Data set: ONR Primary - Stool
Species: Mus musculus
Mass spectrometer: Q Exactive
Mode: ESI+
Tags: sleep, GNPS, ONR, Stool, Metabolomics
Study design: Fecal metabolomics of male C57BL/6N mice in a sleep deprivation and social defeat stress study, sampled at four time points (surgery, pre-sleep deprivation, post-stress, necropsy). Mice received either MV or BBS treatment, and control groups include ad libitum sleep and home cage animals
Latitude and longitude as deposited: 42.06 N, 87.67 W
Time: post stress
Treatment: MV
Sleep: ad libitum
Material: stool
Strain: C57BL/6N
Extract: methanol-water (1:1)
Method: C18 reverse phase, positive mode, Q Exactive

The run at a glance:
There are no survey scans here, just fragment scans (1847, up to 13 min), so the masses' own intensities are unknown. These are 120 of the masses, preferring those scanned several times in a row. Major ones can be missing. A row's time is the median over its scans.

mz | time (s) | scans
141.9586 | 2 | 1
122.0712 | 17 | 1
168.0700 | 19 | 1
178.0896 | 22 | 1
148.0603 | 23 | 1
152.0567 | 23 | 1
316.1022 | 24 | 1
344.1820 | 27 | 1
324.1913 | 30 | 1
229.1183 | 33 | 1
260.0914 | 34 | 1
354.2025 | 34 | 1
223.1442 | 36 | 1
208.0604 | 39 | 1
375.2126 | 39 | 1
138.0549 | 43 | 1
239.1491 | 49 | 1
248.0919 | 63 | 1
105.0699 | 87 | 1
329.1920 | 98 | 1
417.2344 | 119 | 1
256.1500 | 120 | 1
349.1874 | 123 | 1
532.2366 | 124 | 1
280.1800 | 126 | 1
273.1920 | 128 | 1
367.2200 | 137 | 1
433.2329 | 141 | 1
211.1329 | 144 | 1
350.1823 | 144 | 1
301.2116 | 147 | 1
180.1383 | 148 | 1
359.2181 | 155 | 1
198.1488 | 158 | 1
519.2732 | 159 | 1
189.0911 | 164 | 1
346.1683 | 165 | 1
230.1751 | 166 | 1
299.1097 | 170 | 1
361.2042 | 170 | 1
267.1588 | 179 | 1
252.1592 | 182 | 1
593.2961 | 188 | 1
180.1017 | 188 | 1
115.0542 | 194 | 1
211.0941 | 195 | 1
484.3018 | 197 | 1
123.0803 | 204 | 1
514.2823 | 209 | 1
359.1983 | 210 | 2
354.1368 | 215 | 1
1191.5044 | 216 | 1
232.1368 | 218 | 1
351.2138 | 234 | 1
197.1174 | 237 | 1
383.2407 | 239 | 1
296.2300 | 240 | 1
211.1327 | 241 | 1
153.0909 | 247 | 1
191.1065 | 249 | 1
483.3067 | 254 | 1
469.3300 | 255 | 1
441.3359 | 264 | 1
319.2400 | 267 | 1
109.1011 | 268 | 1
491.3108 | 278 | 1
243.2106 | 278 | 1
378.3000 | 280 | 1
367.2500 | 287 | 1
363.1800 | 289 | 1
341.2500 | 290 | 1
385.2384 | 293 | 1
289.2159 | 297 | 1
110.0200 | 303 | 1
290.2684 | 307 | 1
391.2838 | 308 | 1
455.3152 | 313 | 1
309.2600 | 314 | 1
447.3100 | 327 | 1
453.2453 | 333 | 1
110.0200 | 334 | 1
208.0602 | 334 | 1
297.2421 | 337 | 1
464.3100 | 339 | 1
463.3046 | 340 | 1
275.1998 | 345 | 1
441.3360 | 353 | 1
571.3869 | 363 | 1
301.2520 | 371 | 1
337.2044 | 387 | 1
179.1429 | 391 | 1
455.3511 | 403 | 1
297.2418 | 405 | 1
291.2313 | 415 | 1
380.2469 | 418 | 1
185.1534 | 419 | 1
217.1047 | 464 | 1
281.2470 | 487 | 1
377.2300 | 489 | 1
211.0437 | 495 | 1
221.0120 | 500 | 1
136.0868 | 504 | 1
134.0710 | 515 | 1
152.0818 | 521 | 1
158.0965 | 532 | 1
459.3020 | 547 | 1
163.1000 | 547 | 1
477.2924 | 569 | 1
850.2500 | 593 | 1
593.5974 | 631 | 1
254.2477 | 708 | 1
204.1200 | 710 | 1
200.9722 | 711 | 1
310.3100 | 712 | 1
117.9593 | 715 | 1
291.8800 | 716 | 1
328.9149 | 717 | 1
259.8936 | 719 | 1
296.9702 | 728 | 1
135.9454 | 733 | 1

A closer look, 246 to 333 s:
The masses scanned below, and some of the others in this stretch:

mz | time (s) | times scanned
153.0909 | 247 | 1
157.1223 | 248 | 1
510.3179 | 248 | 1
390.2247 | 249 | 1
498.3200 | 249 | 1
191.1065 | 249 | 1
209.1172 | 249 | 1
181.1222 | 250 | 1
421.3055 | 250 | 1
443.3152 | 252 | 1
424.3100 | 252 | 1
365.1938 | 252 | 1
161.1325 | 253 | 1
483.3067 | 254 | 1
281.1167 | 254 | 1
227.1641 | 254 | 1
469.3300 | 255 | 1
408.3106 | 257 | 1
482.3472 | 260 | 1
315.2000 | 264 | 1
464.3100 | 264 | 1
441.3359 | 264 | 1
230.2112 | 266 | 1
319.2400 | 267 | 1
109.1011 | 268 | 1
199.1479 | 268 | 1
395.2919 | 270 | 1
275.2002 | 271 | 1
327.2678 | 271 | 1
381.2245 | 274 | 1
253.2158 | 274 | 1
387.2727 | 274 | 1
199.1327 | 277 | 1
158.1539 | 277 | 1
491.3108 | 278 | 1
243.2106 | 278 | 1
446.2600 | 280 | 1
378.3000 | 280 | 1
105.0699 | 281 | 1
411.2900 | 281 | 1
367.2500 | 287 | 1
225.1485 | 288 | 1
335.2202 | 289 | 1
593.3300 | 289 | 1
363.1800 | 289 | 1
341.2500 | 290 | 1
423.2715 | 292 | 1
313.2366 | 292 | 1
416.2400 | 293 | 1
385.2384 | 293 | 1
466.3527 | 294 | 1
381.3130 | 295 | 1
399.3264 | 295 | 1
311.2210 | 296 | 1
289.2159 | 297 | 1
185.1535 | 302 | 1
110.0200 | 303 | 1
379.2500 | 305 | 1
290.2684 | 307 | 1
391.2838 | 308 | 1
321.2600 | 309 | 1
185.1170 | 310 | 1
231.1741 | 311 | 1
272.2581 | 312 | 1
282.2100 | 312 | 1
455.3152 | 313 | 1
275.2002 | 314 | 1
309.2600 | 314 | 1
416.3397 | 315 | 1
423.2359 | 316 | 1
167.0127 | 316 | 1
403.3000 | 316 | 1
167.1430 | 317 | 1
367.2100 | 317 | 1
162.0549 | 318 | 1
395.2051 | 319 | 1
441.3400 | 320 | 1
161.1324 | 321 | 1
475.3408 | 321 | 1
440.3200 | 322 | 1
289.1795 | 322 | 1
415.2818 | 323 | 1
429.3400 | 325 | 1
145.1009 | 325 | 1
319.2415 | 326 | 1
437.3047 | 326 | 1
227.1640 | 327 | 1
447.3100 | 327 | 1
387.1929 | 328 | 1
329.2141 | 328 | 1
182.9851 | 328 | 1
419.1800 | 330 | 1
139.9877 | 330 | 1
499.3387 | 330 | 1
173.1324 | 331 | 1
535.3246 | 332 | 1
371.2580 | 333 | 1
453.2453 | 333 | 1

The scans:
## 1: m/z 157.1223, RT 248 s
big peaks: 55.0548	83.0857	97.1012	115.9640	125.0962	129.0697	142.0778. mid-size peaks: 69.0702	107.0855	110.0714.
Best ion formula, uncertain: C9H17O2+.
Peak formulas, by exact mass:
55.0548: C4H7+
69.0702: C5H9+ loss of C4H8O2
83.0857: C6H11+ loss of C3H6O2
97.1012: C7H13+ loss of C2H4O2
107.0855: C8H11+
125.0962: C8H13O+ loss of CH4O

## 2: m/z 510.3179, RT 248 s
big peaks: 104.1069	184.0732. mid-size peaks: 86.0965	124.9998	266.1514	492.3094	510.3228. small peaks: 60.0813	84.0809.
A weak lead: LPC 16:1;O, C24H48NO8P, [M+H]+.
Peak formulas, by exact mass:
86.0965: C5H12N+
104.1069: C5H14NO+
124.9998: C2H6O4P+
184.0732: C5H15NO4P+
266.1514: C11H25NO4P+
492.3094: C24H47NO7P+ loss of H2O
510.3228: C24H49NO8P+ (precursor)

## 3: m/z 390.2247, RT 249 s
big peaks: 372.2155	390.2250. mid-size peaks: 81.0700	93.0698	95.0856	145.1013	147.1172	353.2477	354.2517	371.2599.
Best ion formula, uncertain: C20H33NNaO5+.
Peak formulas, by exact mass:
81.0700: C6H9+
93.0698: C7H9+
95.0856: C7H11+
145.1013: C11H13+
147.1172: C11H15+
372.2155: C20H31NNaO4+ loss of H2O
390.2250: C20H33NNaO5+ (precursor)

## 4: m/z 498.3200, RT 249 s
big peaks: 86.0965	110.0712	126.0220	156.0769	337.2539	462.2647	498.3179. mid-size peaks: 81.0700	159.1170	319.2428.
Small ions: 159.1170 C12H15+, 156.0769 C6H10N3O2+, 110.0712 C5H8N3+, 86.0965 C5H12N+, 81.0700 C6H9+. No formula scored well. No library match.

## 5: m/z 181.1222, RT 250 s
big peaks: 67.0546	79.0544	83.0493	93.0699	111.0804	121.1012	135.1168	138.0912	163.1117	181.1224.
Mass differences fit H2O to 163.1117, CH2O2 to 135.1168, C2H4O2 to 121.1012. Tentative formulas, best first: C11H17O2+, score 0.94. Assuming C11H17O2+: fragments: 163.1117 C11H15O+, 135.1168 C10H15+, 121.1012 C9H13+, 111.0804 C7H11O+, 93.0699 C7H9+, 83.0493 C5H7O+, 79.0544 C6H7+, 67.0546 C5H7+. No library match.

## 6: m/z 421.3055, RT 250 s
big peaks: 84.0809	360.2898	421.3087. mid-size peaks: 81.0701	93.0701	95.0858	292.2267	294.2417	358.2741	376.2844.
Mass differences fit CH3NO to 376.2844. Tentative formulas, best first: C24H41N2O4+, score 0.77. If right, neutral C24H40N2O4, [M+H]+. Assuming C24H41N2O4+: assigned product ions: 376.2844 C23H38NO3+, 360.2898 C23H38NO2+, 358.2741 C23H36NO2+, 294.2417 C18H32NO2+, 292.2267 C18H30NO2+, 95.0858 C7H11+, 93.0701 C7H9+, 84.0809 C5H10N+, 81.0701 C6H9+. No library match.

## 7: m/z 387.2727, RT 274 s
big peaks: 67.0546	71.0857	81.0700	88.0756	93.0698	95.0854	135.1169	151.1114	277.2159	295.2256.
C21H39O6+; most likely C21H38O6 as [M+H]+. No structure assigned.
Peak formulas, by exact mass:
67.0546: C5H7+
71.0857: C5H11+
81.0700: C6H9+
93.0698: C7H9+
95.0854: C7H11+
135.1169: C10H15+
151.1114: C10H15O+
277.2159: C18H29O2+
295.2256: C18H31O3+ loss of C3H8O3

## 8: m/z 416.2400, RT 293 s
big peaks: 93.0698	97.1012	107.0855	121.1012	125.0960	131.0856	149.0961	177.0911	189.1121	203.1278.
Small ions: 149.0961 C10H13O+, 131.0856 C10H11+, 125.0960 C8H13O+, 121.1012 C9H13+, 107.0855 C8H11+, 97.1012 C7H13+, 93.0698 C7H9+. Tentative formulas, best first: C19H34N3O7+, score 0.09. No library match.

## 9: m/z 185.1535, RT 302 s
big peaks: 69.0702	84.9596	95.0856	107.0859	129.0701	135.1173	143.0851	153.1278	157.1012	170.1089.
C11H21O2+; most likely C11H20O2 as [M+H]+. No structure assigned.
Peak formulas, by exact mass:
69.0702: C5H9+
95.0856: C7H11+ loss of C4H10O2
107.0859: C8H11+
135.1173: C10H15+
153.1278: C10H17O+ loss of CH4O

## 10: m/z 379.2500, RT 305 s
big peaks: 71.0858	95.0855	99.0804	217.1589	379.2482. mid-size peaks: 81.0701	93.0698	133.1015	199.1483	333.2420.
Best ion formula, uncertain: C22H35O5+.
Peak formulas, by exact mass:
71.0858: C5H11+
81.0701: C6H9+
93.0698: C7H9+
95.0855: C7H11+
99.0804: C6H11O+
133.1015: C10H13+
199.1483: C15H19+
217.1589: C15H21O+
333.2420: C21H33O3+ loss of CH2O2
379.2482: C22H35O5+ (precursor)

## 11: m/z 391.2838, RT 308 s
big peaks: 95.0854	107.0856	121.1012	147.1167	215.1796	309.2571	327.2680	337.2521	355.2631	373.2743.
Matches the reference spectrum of 12-Ketolithocholic acid. Formula C24H38O4, ion [M+H]+, structure CC(CCC(=O)O)C1CCC2C3CCC4CC(O)CCC4(C)C3CC(=O)C12C. Compound class: Steroids and steroid derivatives.
Peak formulas, by exact mass:
95.0854: C7H11+
107.0856: C8H11+
121.1012: C9H13+
147.1167: C11H15+
215.1796: C16H23+
309.2571: C23H33+
327.2680: C23H35O+ loss of CH2O2 + H2O
337.2521: C24H33O+ loss of 3 H2O
355.2631: C24H35O2+ loss of 2 H2O
373.2743: C24H37O3+ loss of H2O

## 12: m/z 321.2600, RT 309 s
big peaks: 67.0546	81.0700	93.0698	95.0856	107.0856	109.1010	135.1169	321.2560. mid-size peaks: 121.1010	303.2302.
Small ions: 135.1169 C10H15+, 121.1010 C9H13+, 109.1010 C8H13+, 107.0856 C8H11+, 95.0856 C7H11+, 93.0698 C7H9+, 81.0700 C6H9+, 67.0546 C5H7+. No formula scored well. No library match.

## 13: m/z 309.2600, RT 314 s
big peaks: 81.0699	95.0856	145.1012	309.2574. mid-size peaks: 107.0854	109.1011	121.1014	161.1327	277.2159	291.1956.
Small ions: 121.1014 C9H13+, 109.1011 C8H13+, 107.0854 C8H11+, 95.0856 C7H11+, 81.0699 C6H9+. No formula scored well. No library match.

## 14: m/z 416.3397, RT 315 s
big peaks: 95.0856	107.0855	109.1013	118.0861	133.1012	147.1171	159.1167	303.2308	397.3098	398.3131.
Small ions: 159.1167 C12H15+, 147.1171 C11H15+, 133.1012 C10H13+, 118.0861 C5H12NO2+, 109.1013 C8H13+, 107.0855 C8H11+, 95.0856 C7H11+. No formula scored well. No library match.

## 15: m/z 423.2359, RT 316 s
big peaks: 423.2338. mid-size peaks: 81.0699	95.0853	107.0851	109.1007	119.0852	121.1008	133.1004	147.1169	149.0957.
C21H36NaO7+; most likely C21H36O7 as [M+Na]+. No structure assigned. A better scan would help confirm this.
Peak formulas, by exact mass:
81.0699: C6H9+
95.0853: C7H11+
107.0851: C8H11+
109.1007: C8H13+
119.0852: C9H11+
121.1008: C9H13+
133.1004: C10H13+
147.1169: C11H15+
149.0957: C10H13O+
423.2338: C21H36NaO7+ (precursor)

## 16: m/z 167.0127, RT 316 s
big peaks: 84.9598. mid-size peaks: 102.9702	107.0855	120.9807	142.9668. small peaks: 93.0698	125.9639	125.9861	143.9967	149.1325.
Likely inorganic or metal-containing ion. A better scan would help confirm this.

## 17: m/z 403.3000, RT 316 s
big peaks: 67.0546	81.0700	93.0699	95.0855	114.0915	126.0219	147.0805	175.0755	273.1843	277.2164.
Small ions: 114.0915 C6H12NO+, 95.0855 C7H11+, 93.0699 C7H9+, 81.0700 C6H9+, 67.0546 C5H7+. No formula scored well. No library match.

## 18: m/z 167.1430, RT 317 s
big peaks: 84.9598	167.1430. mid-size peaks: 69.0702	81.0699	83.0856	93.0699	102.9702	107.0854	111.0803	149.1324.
Ion formula C11H19O+; adduct and structure open. Some main peaks are unassigned, so the spectrum may be mixed.

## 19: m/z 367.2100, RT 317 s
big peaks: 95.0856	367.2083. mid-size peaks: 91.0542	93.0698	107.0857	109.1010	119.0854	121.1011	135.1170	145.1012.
Small ions: 145.1012 C11H13+, 135.1170 C10H15+, 121.1011 C9H13+, 119.0854 C9H11+, 109.1010 C8H13+, 107.0857 C8H11+, 95.0856 C7H11+, 93.0698 C7H9+, 91.0542 C7H7+. Tentative formulas, best first: C20H31O6+, score 0.42. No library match. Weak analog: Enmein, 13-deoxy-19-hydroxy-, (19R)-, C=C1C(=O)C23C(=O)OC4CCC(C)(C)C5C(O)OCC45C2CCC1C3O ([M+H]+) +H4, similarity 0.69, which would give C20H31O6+.

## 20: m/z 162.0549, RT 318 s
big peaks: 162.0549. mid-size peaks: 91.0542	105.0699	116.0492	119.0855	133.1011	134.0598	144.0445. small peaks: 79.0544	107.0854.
C9H8NO2+; most likely C9H7NO2 as [M+H]+. No structure assigned.

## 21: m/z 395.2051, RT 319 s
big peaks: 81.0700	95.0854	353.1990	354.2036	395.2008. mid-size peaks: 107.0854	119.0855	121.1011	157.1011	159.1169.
Small ions: 159.1169 C12H15+, 157.1011 C12H13+, 121.1011 C9H13+, 119.0855 C9H11+, 107.0854 C8H11+, 95.0854 C7H11+, 81.0700 C6H9+. No formula scored well. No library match.

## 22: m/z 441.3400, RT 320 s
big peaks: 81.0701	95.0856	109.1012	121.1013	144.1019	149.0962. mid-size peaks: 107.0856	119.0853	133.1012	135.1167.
Small ions: 149.0962 C10H13O+, 144.1019 C7H14NO2+, 135.1167 C10H15+, 133.1012 C10H13+, 121.1013 C9H13+, 119.0853 C9H11+, 109.1012 C8H13+, 107.0856 C8H11+, 95.0856 C7H11+, 81.0701 C6H9+. No formula scored well. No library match.

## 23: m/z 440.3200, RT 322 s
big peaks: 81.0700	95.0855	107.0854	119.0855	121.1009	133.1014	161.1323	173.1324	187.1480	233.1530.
Small ions: 173.1324 C13H17+, 161.1323 C12H17+, 133.1014 C10H13+, 121.1009 C9H13+, 119.0855 C9H11+, 107.0854 C8H11+, 95.0855 C7H11+, 81.0700 C6H9+. Tentative formulas, best first: C25H46NO3S+, score 0.37; C21H46NO8+, score 0.16. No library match.

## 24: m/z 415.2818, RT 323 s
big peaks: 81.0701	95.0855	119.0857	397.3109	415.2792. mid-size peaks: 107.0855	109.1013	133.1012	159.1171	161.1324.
Small ions: 161.1324 C12H17+, 159.1171 C12H15+, 133.1012 C10H13+, 119.0857 C9H11+, 109.1013 C8H13+, 107.0855 C8H11+, 95.0855 C7H11+, 81.0701 C6H9+. No formula scored well. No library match.

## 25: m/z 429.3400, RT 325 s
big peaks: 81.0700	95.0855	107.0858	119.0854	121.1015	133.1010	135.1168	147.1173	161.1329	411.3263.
Small ions: 161.1329 C12H17+, 147.1173 C11H15+, 135.1168 C10H15+, 133.1010 C10H13+, 121.1015 C9H13+, 119.0854 C9H11+, 107.0858 C8H11+, 95.0855 C7H11+, 81.0700 C6H9+. No formula scored well. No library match.

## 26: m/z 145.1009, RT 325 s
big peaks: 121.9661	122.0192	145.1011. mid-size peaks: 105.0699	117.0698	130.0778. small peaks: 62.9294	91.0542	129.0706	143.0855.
Best ion formula, uncertain: C11H13+. May be an in-source fragment.

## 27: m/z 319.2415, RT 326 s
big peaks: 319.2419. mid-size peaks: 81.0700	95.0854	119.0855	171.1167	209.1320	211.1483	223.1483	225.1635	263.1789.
Best ion formula, uncertain: C24H31+. This ion alone may not settle the call.
Peak formulas, by exact mass:
81.0700: C6H9+
95.0854: C7H11+
119.0855: C9H11+
171.1167: C13H15+
209.1320: C16H17+
211.1483: C16H19+
223.1483: C17H19+ loss of C7H12
225.1635: C17H21+ loss of C7H10
263.1789: C20H23+ loss of C4H8
319.2419: C24H31+ (precursor)

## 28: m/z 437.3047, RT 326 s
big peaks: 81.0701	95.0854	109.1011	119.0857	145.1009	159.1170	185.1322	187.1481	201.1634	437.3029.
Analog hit: enoxolone | CC1(C(=O)O)CCC2(C)CCC3(C)C(=CC(=O)C4C5(C)CCC(O)C(C)(C)C5CCC43C)C2C1 | [M+H-H2O]+ | delta -16.0313 | -CH4. Ion formula C29H41O3+. The link is tentative.
Peak formulas, by exact mass:
81.0701: C6H9+
95.0854: C7H11+
109.1011: C8H13+
119.0857: C9H11+
145.1009: C11H13+
159.1170: C12H15+
185.1322: C14H17+
187.1481: C14H19+
201.1634: C15H21+
437.3029: C29H41O3+ (precursor)

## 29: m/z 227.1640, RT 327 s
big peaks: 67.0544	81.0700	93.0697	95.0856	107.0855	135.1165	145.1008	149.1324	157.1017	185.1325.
Ion formula C13H23O3+; adduct and structure open.
Peak formulas, by exact mass:
67.0544: C5H7+
81.0700: C6H9+
93.0697: C7H9+
95.0856: C7H11+
107.0855: C8H11+
135.1165: C10H15+ loss of C3H8O3
145.1008: C11H13+
149.1324: C11H17+ loss of C2H6O3
157.1017: C12H13+

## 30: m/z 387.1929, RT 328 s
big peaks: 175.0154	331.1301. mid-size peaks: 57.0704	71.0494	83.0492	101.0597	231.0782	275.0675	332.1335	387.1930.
Best ion formula, uncertain: C21H27N2O5+.
Peak formulas, by exact mass:
57.0704: C4H9+
71.0494: C4H7O+
83.0492: C5H7O+
101.0597: C5H9O2+
331.1301: C17H19N2O5+ loss of C4H8
387.1930: C21H27N2O5+ (precursor)

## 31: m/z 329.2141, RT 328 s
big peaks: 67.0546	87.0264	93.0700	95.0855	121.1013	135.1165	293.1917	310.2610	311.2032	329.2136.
Mass differences fit H2O to 311.2032. Small ions: 135.1165 C10H15+, 121.1013 C9H13+, 95.0855 C7H11+, 93.0700 C7H9+, 67.0546 C5H7+. No formula scored well. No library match.

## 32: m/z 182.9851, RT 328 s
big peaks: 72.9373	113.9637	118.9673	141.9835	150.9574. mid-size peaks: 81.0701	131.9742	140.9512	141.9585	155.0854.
Likely inorganic or metal-containing ion.

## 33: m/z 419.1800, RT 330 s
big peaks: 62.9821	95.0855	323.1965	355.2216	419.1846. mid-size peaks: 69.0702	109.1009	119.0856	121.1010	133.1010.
Small ions: 133.1010 C10H13+, 121.1010 C9H13+, 119.0856 C9H11+, 109.1009 C8H13+, 95.0855 C7H11+, 69.0702 C5H9+. No formula scored well. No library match.

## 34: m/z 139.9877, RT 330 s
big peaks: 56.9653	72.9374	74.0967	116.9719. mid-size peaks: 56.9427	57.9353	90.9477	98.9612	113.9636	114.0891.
Likely inorganic or metal-containing ion.

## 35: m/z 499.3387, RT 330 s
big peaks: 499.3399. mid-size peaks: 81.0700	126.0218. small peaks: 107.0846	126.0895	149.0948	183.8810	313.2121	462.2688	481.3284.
Ion formula C29H48NaO5+; adduct and structure open. A better scan would help confirm this.

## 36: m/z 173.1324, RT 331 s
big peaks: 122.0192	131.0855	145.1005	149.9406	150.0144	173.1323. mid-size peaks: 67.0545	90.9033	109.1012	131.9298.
Ion formula C13H17+; adduct and structure open.

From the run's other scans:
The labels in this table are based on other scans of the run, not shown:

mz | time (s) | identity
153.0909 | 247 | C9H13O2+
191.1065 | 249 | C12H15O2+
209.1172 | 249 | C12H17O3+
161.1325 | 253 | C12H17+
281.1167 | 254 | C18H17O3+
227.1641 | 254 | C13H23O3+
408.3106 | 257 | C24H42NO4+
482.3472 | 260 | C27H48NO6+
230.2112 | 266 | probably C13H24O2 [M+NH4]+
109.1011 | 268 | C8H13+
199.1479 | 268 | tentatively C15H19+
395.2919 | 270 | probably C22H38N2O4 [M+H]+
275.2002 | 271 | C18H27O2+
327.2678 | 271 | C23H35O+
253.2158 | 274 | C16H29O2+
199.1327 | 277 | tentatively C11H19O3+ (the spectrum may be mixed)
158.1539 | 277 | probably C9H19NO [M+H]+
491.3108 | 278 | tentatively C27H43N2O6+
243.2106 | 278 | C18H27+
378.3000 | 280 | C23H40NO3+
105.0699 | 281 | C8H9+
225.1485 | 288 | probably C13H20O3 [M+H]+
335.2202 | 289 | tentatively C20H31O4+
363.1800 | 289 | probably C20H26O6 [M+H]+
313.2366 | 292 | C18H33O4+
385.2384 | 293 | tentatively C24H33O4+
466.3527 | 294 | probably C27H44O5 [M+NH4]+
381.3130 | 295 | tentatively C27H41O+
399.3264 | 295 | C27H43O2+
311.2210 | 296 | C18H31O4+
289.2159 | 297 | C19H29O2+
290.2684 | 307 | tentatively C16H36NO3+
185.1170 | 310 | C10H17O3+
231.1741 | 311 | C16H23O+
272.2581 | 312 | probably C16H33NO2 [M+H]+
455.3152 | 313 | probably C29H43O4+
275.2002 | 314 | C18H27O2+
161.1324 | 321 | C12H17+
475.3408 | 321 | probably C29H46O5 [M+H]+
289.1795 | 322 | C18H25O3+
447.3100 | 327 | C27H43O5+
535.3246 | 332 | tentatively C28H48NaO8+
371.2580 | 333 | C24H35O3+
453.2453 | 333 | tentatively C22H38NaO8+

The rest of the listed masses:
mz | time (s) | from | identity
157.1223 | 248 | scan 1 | tentatively C9H17O2+
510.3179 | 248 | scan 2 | tentatively LPC 16:1;O, C24H48NO8P [M+H]+
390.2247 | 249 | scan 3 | tentatively C20H33NNaO5+
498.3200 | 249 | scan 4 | unassigned
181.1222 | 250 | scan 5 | unassigned
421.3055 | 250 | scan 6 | unassigned
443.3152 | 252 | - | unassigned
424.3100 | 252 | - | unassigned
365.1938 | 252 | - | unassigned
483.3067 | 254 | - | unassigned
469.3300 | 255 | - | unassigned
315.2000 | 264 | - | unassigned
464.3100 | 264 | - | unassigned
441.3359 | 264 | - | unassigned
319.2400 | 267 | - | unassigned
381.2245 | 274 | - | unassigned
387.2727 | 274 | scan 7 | probably C21H38O6 [M+H]+
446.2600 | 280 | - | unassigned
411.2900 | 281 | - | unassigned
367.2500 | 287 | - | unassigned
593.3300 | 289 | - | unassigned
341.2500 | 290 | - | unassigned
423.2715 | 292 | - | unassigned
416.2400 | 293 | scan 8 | unassigned
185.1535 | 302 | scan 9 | probably C11H20O2 [M+H]+
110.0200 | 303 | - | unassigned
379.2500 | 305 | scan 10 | tentatively C22H35O5+
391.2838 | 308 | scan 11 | putatively 12-Ketolithocholic acid, C24H38O4 [M+H]+
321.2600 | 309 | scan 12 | unassigned
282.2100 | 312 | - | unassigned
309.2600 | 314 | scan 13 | unassigned
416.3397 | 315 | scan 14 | unassigned
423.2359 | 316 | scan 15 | probably C21H36O7 [M+Na]+
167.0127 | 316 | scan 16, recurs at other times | probably an inorganic or metal-containing ion (perhaps background, or a peak's tail)
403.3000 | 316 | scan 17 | unassigned
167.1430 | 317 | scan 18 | probably C11H19O+ (the spectrum may be mixed)
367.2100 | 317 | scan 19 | unassigned
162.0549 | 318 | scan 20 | probably C9H7NO2 [M+H]+
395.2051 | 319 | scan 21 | unassigned
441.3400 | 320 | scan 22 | unassigned
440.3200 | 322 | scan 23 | unassigned
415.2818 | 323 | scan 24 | unassigned
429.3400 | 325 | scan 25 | unassigned
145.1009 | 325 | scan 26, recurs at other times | tentatively C11H13+ (perhaps background, or a peak's tail)
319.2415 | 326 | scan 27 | tentatively C24H31+
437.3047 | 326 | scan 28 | C29H41O3+
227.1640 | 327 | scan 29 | C13H23O3+
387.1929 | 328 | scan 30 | tentatively C21H27N2O5+
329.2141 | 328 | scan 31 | unassigned
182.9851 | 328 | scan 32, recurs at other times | probably an inorganic or metal-containing ion (perhaps background, or a peak's tail)
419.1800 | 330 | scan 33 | unassigned
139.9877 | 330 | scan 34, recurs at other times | probably an inorganic or metal-containing ion (perhaps background, or a peak's tail)
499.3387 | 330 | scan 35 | probably C29H48NaO5+
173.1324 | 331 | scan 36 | probably C13H17+